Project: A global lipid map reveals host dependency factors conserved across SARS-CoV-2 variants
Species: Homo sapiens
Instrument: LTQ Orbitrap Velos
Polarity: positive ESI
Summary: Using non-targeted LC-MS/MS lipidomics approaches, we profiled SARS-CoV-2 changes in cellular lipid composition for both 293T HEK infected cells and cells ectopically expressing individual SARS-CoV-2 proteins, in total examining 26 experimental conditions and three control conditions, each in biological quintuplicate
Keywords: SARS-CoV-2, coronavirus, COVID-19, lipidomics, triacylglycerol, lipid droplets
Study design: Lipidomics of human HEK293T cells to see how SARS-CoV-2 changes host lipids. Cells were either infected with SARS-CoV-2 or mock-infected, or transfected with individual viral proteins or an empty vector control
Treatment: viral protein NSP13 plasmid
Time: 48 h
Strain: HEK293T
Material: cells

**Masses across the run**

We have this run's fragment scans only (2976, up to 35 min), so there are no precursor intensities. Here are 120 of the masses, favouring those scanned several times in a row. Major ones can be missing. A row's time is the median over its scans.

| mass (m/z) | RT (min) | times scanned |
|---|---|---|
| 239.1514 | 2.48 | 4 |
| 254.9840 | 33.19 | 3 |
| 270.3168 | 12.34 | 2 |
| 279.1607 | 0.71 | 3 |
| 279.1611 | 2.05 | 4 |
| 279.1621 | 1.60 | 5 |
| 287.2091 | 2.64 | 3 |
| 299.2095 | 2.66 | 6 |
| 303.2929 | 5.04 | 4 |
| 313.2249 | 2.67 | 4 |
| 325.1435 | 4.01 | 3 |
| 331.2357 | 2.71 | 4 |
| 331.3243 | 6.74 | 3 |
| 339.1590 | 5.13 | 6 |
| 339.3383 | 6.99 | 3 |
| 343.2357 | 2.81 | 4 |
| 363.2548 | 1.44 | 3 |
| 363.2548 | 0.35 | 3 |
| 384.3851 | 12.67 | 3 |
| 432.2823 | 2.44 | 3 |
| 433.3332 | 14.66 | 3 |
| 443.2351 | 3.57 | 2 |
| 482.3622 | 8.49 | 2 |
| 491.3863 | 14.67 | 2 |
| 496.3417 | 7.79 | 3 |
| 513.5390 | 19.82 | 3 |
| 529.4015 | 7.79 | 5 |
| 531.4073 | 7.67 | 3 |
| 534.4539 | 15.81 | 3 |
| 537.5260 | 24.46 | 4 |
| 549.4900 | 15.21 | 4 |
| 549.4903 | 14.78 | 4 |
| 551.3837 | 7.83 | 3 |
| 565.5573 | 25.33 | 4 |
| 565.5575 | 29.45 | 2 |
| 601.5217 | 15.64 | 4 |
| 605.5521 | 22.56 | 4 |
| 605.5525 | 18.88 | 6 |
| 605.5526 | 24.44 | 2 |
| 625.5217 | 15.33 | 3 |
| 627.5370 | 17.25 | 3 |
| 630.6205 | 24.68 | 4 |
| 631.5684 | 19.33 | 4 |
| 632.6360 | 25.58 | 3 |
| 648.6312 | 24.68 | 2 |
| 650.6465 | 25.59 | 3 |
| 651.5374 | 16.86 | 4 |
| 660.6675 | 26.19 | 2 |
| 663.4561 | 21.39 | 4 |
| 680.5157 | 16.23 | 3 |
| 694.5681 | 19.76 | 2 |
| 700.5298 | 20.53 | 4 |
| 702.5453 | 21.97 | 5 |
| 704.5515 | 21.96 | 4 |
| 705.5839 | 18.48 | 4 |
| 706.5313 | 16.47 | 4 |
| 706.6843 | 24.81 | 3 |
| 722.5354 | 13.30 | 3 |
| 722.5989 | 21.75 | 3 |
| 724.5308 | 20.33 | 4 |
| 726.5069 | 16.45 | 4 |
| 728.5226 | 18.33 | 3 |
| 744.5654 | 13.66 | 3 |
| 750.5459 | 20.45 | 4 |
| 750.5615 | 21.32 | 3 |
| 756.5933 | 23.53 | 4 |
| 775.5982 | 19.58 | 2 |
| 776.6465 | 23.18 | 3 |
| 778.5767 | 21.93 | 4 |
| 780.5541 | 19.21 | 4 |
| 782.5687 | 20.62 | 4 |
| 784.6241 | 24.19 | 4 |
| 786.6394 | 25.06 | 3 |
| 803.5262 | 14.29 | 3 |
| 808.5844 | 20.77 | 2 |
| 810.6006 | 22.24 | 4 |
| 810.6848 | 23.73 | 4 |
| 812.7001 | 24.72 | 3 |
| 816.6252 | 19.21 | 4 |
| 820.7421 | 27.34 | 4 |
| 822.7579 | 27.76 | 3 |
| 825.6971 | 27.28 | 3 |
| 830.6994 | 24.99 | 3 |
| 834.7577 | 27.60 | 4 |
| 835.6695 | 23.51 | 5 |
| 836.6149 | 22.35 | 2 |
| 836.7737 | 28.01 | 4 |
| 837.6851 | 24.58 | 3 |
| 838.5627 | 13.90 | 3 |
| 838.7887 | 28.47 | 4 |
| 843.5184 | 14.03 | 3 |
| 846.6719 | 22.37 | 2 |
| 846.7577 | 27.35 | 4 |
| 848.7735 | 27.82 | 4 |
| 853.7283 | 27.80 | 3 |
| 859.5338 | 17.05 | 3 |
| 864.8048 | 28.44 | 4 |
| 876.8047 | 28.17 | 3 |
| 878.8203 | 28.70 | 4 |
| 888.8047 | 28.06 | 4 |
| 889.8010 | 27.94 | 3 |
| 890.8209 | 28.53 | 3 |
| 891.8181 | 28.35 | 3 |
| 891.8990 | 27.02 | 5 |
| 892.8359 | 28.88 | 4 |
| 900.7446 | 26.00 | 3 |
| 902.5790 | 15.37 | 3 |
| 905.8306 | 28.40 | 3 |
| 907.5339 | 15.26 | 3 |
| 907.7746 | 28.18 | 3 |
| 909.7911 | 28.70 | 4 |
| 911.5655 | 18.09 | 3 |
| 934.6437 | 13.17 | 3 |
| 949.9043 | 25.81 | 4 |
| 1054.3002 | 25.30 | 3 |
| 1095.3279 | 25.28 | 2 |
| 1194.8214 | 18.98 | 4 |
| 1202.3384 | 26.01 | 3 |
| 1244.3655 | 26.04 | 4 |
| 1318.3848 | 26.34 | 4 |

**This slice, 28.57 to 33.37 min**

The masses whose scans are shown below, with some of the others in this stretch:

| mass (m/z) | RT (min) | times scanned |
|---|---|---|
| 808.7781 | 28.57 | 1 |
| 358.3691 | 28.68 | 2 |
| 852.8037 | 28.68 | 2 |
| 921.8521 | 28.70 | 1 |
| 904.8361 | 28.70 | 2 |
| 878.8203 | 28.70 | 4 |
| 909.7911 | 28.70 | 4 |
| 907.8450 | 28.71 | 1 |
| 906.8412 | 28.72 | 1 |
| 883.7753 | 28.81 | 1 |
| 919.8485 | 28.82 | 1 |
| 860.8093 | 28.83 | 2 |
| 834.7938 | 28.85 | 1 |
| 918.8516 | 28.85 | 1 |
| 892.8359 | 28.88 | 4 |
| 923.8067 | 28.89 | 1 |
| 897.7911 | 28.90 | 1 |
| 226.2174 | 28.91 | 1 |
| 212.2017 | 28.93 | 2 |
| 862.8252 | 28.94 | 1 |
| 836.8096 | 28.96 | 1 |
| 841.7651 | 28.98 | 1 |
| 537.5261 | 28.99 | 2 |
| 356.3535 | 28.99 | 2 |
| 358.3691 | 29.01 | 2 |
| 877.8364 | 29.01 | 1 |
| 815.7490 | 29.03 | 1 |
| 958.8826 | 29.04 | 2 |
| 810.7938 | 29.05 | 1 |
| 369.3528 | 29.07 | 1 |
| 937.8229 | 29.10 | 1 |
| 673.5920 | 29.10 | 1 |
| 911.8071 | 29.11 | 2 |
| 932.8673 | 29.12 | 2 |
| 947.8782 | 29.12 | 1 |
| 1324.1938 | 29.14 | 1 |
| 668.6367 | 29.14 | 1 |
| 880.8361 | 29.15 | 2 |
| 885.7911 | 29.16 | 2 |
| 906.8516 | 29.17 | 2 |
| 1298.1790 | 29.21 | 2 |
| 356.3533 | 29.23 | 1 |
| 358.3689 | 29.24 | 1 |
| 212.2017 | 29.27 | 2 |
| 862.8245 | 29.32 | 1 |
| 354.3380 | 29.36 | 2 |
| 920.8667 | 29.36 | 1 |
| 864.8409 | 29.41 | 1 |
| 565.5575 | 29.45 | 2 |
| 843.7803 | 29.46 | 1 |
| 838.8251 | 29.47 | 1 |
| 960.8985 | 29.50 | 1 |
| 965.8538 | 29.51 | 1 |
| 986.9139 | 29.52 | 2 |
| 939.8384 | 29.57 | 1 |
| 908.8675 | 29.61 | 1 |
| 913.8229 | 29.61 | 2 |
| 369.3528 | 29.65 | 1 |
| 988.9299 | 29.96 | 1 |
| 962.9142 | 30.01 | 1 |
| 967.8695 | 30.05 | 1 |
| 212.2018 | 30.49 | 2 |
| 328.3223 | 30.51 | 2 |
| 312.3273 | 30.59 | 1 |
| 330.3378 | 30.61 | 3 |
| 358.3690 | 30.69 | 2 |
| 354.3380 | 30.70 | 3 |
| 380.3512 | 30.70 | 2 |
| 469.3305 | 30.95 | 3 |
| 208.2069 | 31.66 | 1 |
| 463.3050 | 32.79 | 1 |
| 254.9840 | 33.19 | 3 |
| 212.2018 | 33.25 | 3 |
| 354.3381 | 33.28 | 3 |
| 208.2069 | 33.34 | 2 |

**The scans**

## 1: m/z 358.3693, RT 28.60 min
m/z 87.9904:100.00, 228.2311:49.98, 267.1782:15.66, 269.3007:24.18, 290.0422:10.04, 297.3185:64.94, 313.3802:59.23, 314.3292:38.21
Tentative composition C22H48NO2+. Much of the strong signal is not assigned to this ion.

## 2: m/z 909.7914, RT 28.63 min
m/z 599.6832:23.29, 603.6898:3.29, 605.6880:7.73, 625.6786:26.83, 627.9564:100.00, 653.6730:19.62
Composition C57H106NaO6+; not identified further. A better scan would help confirm this.

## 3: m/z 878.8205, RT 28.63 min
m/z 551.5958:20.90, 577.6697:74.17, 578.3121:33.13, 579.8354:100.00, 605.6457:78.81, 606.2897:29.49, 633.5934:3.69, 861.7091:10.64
Tentative composition C55H108NO6+.

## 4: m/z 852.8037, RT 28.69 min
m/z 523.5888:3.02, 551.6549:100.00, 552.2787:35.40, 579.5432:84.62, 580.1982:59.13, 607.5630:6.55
Tentative composition C53H106NO6+.

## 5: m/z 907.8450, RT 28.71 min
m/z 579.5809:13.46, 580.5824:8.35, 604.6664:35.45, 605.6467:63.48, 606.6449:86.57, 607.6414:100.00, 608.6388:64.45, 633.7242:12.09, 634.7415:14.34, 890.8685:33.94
Composition C56H111N2O6+; not identified further. This ion alone may not settle the call.

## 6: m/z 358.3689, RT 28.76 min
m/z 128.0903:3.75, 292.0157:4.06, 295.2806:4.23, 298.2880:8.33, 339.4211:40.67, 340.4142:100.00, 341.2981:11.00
Tentative composition C22H48NO2+. Much of the strong signal is not assigned to this ion.

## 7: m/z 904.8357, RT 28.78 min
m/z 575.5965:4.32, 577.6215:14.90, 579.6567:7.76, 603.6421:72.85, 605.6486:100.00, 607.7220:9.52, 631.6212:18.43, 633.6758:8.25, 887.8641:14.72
Composition C57H110NO6+; not identified further. A better scan would help confirm this.

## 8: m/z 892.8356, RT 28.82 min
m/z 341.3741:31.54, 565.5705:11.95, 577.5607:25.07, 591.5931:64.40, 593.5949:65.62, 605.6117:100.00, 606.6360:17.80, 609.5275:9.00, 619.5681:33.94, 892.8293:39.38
Tentative composition C56H110NO6+.

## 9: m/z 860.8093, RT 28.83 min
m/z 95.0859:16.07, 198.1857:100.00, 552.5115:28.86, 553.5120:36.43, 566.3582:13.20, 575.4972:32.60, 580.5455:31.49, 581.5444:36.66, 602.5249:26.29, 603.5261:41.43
Tentative composition C55H106NO5+.

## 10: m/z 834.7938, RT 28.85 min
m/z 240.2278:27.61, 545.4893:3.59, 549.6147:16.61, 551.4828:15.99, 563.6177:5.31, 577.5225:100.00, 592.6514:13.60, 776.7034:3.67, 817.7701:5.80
Assigned product ions: 817.7701 C53H101O5+, 577.5225 C37H69O4+. Composition C53H104NO5+; not identified further.

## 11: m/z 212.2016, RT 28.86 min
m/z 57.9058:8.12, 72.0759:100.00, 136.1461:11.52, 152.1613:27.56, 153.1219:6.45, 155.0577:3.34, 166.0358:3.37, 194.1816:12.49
Tentative composition C13H26NO+. A better scan would help confirm this. Much of the strong signal is not assigned to this ion.

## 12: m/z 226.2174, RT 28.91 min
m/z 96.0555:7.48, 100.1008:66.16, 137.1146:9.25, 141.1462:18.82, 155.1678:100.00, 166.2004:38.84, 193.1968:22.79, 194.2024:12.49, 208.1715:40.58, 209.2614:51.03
Tentative composition C14H28NO+. Much of the strong signal is not assigned to this ion.

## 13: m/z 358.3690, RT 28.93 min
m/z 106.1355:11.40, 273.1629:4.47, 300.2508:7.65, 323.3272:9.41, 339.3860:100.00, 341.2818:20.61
Tentative composition C22H48NO2+. Much of the strong signal is not assigned to this ion.

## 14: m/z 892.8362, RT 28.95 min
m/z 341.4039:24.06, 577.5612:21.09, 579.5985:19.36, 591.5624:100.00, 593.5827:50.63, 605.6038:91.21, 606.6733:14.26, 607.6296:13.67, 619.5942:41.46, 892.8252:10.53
Tentative composition C56H110NO6+.

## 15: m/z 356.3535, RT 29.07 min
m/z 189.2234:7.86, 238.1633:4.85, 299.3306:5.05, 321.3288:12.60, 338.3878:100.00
Composition C22H46NO2+; not identified further. Much of the strong signal is not assigned to this ion.

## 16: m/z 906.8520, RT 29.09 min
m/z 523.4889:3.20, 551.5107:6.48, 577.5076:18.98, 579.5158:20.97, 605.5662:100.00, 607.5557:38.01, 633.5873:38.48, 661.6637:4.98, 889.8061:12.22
Composition C57H112NO6+; not identified further.

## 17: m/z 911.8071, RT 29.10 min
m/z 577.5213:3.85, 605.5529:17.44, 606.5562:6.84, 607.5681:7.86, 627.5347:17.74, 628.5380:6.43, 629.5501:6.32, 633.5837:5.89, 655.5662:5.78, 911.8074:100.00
Peaks explained: 655.5662 C41H76NaO4+, 629.5501 C39H74NaO4+, 627.5347 C39H72NaO4+. Ion C57H108NaO6+, likely [M+Na]+ of C57H108O6; structure open. Class: Glycerolipids.

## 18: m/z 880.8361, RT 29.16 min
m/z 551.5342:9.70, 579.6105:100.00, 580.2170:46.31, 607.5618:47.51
Ion C55H110NO6+, likely [M+NH4]+ of C55H106O6; structure open. Class: Glycerolipids.

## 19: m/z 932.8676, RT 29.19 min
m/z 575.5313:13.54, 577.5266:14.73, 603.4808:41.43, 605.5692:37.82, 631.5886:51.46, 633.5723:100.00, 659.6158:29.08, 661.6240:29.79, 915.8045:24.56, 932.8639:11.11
Composition C59H114NO6+; not identified further.

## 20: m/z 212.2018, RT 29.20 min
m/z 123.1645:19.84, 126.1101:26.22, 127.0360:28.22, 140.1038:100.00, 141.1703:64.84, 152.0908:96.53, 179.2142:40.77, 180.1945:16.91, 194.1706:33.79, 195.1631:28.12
Tentative composition C13H26NO+. A better scan would help confirm this. Much of the strong signal is not assigned to this ion.

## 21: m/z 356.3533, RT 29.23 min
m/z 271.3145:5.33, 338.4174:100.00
Composition C22H46NO2+; not identified further. Much of the strong signal is not assigned to this ion.

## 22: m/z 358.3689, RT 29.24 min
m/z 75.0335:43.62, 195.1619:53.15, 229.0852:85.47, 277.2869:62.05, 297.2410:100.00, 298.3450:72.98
Tentative composition C22H48NO2+.

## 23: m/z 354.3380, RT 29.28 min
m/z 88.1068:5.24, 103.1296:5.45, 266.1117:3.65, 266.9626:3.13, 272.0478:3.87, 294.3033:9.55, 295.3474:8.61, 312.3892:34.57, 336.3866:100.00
Tentative composition C22H44NO2+. A better scan would help confirm this. Much of the strong signal is not assigned to this ion.

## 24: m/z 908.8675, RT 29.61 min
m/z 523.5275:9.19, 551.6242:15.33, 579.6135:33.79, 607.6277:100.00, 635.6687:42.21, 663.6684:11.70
Composition C57H114NO6+; not identified further. Class: Glycerolipids.

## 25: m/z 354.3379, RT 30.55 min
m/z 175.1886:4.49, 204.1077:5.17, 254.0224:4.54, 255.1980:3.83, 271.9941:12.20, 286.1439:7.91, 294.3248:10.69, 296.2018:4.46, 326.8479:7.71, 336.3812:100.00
Tentative composition C22H44NO2+. Much of the strong signal is not assigned to this ion.

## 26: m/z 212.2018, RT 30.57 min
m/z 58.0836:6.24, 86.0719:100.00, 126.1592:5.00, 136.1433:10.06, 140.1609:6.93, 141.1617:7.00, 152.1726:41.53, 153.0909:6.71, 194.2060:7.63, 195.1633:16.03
Tentative composition C13H26NO+. A better scan would help confirm this.

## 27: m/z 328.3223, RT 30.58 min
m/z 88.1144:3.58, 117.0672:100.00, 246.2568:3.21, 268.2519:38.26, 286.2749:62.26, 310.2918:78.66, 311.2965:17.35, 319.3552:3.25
Losses from the precursor: C3H6 to 286.2749. Composition C20H42NO2+; not identified further. Much of the strong signal is not assigned to this ion.

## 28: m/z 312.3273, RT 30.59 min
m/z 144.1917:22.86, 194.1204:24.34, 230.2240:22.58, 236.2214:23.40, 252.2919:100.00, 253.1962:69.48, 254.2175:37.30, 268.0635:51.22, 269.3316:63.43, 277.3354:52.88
Tentative composition C20H42NO+. A better scan would help confirm this. Much of the strong signal is not assigned to this ion.

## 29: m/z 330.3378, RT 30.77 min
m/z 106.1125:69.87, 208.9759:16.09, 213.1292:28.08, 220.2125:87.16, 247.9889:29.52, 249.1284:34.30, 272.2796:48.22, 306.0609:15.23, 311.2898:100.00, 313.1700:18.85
Tentative composition C20H44NO2+. Much of the strong signal is not assigned to this ion.

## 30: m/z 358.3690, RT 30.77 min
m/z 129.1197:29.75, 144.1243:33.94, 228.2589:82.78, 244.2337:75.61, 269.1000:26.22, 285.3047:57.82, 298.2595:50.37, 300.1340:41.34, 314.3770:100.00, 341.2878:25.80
Tentative composition C22H48NO2+.

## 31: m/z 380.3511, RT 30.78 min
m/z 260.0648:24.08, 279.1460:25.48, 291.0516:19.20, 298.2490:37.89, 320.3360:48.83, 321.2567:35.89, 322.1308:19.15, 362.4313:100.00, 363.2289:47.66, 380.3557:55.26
Tentative composition C22H47NNaO2+. This ion alone may not settle the call. Much of the strong signal is not assigned to this ion.

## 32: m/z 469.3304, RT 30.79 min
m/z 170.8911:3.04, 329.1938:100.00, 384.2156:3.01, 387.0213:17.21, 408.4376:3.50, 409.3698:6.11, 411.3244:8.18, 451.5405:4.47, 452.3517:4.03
Tentative composition C28H46NaO4+. A better scan would help confirm this. Much of the strong signal is not assigned to this ion.

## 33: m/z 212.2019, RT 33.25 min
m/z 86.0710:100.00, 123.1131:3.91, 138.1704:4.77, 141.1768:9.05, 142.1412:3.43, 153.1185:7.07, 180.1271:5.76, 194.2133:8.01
Tentative composition C13H26NO+. A better scan would help confirm this. Much of the strong signal is not assigned to this ion.

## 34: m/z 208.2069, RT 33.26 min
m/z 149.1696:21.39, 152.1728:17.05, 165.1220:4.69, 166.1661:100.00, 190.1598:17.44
Tentative composition C14H26N+. Much of the strong signal is not assigned to this ion.

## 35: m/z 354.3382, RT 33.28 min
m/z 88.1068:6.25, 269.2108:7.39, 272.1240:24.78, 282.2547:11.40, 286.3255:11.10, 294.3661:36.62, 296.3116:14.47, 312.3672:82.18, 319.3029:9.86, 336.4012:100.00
Tentative composition C22H44NO2+. A better scan would help confirm this. Much of the strong signal is not assigned to this ion.

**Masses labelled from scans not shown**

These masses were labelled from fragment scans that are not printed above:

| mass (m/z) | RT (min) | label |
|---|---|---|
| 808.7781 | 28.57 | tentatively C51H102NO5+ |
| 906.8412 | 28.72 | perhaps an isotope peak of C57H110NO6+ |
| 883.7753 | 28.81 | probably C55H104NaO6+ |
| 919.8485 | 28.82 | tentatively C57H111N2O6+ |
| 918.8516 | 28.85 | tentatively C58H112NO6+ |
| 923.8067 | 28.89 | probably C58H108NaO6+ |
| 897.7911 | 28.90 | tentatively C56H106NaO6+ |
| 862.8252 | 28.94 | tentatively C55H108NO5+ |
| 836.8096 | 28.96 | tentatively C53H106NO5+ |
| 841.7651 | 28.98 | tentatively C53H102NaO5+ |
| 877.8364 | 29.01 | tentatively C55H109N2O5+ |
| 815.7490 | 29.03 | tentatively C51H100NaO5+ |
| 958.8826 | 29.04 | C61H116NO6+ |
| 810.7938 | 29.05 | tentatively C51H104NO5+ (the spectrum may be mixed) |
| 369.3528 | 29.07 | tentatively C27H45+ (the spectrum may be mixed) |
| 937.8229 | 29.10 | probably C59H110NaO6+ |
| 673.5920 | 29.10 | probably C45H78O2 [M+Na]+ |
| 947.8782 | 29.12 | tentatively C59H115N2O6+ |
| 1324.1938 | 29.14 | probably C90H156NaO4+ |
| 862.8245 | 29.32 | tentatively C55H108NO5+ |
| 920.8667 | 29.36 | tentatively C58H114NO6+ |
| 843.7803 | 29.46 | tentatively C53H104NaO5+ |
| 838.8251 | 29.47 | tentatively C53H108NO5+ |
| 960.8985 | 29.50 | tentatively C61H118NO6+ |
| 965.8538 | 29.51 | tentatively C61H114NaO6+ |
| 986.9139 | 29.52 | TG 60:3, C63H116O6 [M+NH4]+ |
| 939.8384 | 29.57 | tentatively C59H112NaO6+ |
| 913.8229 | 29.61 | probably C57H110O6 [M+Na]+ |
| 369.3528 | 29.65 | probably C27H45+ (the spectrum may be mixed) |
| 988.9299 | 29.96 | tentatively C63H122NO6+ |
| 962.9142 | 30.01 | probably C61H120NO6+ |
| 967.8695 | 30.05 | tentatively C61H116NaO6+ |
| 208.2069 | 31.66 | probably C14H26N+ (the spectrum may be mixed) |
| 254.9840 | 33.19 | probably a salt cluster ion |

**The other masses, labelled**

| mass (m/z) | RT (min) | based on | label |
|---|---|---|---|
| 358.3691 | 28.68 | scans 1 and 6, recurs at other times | tentatively C22H48NO2+ (the spectrum may be mixed) (perhaps background, or a peak's tail) |
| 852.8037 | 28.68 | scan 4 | tentatively C53H106NO6+ |
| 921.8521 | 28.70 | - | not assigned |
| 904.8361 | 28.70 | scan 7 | probably C57H110NO6+ |
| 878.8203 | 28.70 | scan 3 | tentatively C55H108NO6+ |
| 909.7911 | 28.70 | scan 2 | probably C57H106NaO6+ |
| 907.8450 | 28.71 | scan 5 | probably C56H111N2O6+ |
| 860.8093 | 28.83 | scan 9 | tentatively C55H106NO5+ |
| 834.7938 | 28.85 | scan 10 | C53H104NO5+ |
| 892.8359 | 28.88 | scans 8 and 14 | tentatively C56H110NO6+ |
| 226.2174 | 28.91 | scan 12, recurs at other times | tentatively C14H28NO+ (the spectrum may be mixed) (perhaps background, or a peak's tail) |
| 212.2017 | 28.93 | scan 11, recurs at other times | tentatively C13H26NO+ (the spectrum may be mixed) (perhaps background, or a peak's tail) |
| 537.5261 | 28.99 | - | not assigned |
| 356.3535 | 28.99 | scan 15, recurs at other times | probably C22H46NO2+ (the spectrum may be mixed) (perhaps background, or a peak's tail) |
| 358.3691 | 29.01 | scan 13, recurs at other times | tentatively C22H48NO2+ (the spectrum may be mixed) (perhaps background, or a peak's tail) |
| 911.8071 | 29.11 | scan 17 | probably C57H108O6 [M+Na]+ |
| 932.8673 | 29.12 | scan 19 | probably C59H114NO6+ |
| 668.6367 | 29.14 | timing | probably [M+NH4]+ of the molecule that gives 673.5920 (C45H78O2) |
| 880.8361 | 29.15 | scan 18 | probably C55H106O6 [M+NH4]+ |
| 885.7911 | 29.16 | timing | probably [M+Na]+ of the molecule that gives 880.8361 (C55H106O6) |
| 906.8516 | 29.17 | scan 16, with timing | probably [M+NH4]+ of the molecule that gives 911.8071 (C57H108O6) |
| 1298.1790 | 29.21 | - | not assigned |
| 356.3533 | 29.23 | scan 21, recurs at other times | probably C22H46NO2+ (the spectrum may be mixed) (perhaps background, or a peak's tail) |
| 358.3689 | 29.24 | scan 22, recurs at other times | tentatively C22H48NO2+ (perhaps background, or a peak's tail) |
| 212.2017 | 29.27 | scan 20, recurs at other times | tentatively C13H26NO+ (the spectrum may be mixed) (perhaps background, or a peak's tail) |
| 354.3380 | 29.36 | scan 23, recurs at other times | tentatively C22H44NO2+ (the spectrum may be mixed) (perhaps background, or a peak's tail) |
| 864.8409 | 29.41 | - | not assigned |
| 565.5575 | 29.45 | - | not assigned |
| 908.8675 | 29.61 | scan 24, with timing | probably [M+NH4]+ of the molecule that gives 913.8229 (C57H110O6) |
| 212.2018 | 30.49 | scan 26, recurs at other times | tentatively C13H26NO+ (perhaps background, or a peak's tail) |
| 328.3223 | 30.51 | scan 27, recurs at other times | probably C20H42NO2+ (the spectrum may be mixed) (perhaps background, or a peak's tail) |
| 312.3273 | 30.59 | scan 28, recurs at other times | tentatively C20H42NO+ (the spectrum may be mixed) (perhaps background, or a peak's tail) |
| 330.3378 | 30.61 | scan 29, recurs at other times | tentatively C20H44NO2+ (the spectrum may be mixed) (perhaps background, or a peak's tail) |
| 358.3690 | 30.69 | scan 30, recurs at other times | tentatively C22H48NO2+ (perhaps background, or a peak's tail) |
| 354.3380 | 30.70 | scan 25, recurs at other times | tentatively C22H44NO2+ (the spectrum may be mixed) (perhaps background, or a peak's tail) |
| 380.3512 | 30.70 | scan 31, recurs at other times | tentatively C22H47NNaO2+ (the spectrum may be mixed) (perhaps background, or a peak's tail) |
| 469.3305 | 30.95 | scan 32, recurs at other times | tentatively C28H46NaO4+ (the spectrum may be mixed) (perhaps background, or a peak's tail) |
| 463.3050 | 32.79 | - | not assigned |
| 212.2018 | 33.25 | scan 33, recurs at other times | tentatively C13H26NO+ (the spectrum may be mixed) (perhaps background, or a peak's tail) |
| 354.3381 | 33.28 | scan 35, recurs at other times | tentatively C22H44NO2+ (the spectrum may be mixed) (perhaps background, or a peak's tail) |
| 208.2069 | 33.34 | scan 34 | tentatively C14H26N+ (the spectrum may be mixed) |

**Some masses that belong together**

- At 29.10 min, 2 masses probably come from one molecule, C45H78O2: 673.5920 [M+Na]+ and 668.6367 [M+NH4]+.
- At 29.11 min, 2 masses probably come from one molecule, C57H108O6: 911.8071 [M+Na]+ and 906.8516 [M+NH4]+.
- At 29.15 min, 2 masses probably come from one molecule, C55H106O6: 880.8361 [M+NH4]+ and 885.7911 [M+Na]+.
- At 29.61 min, 2 masses probably come from one molecule, C57H110O6: 913.8229 [M+Na]+ and 908.8675 [M+NH4]+.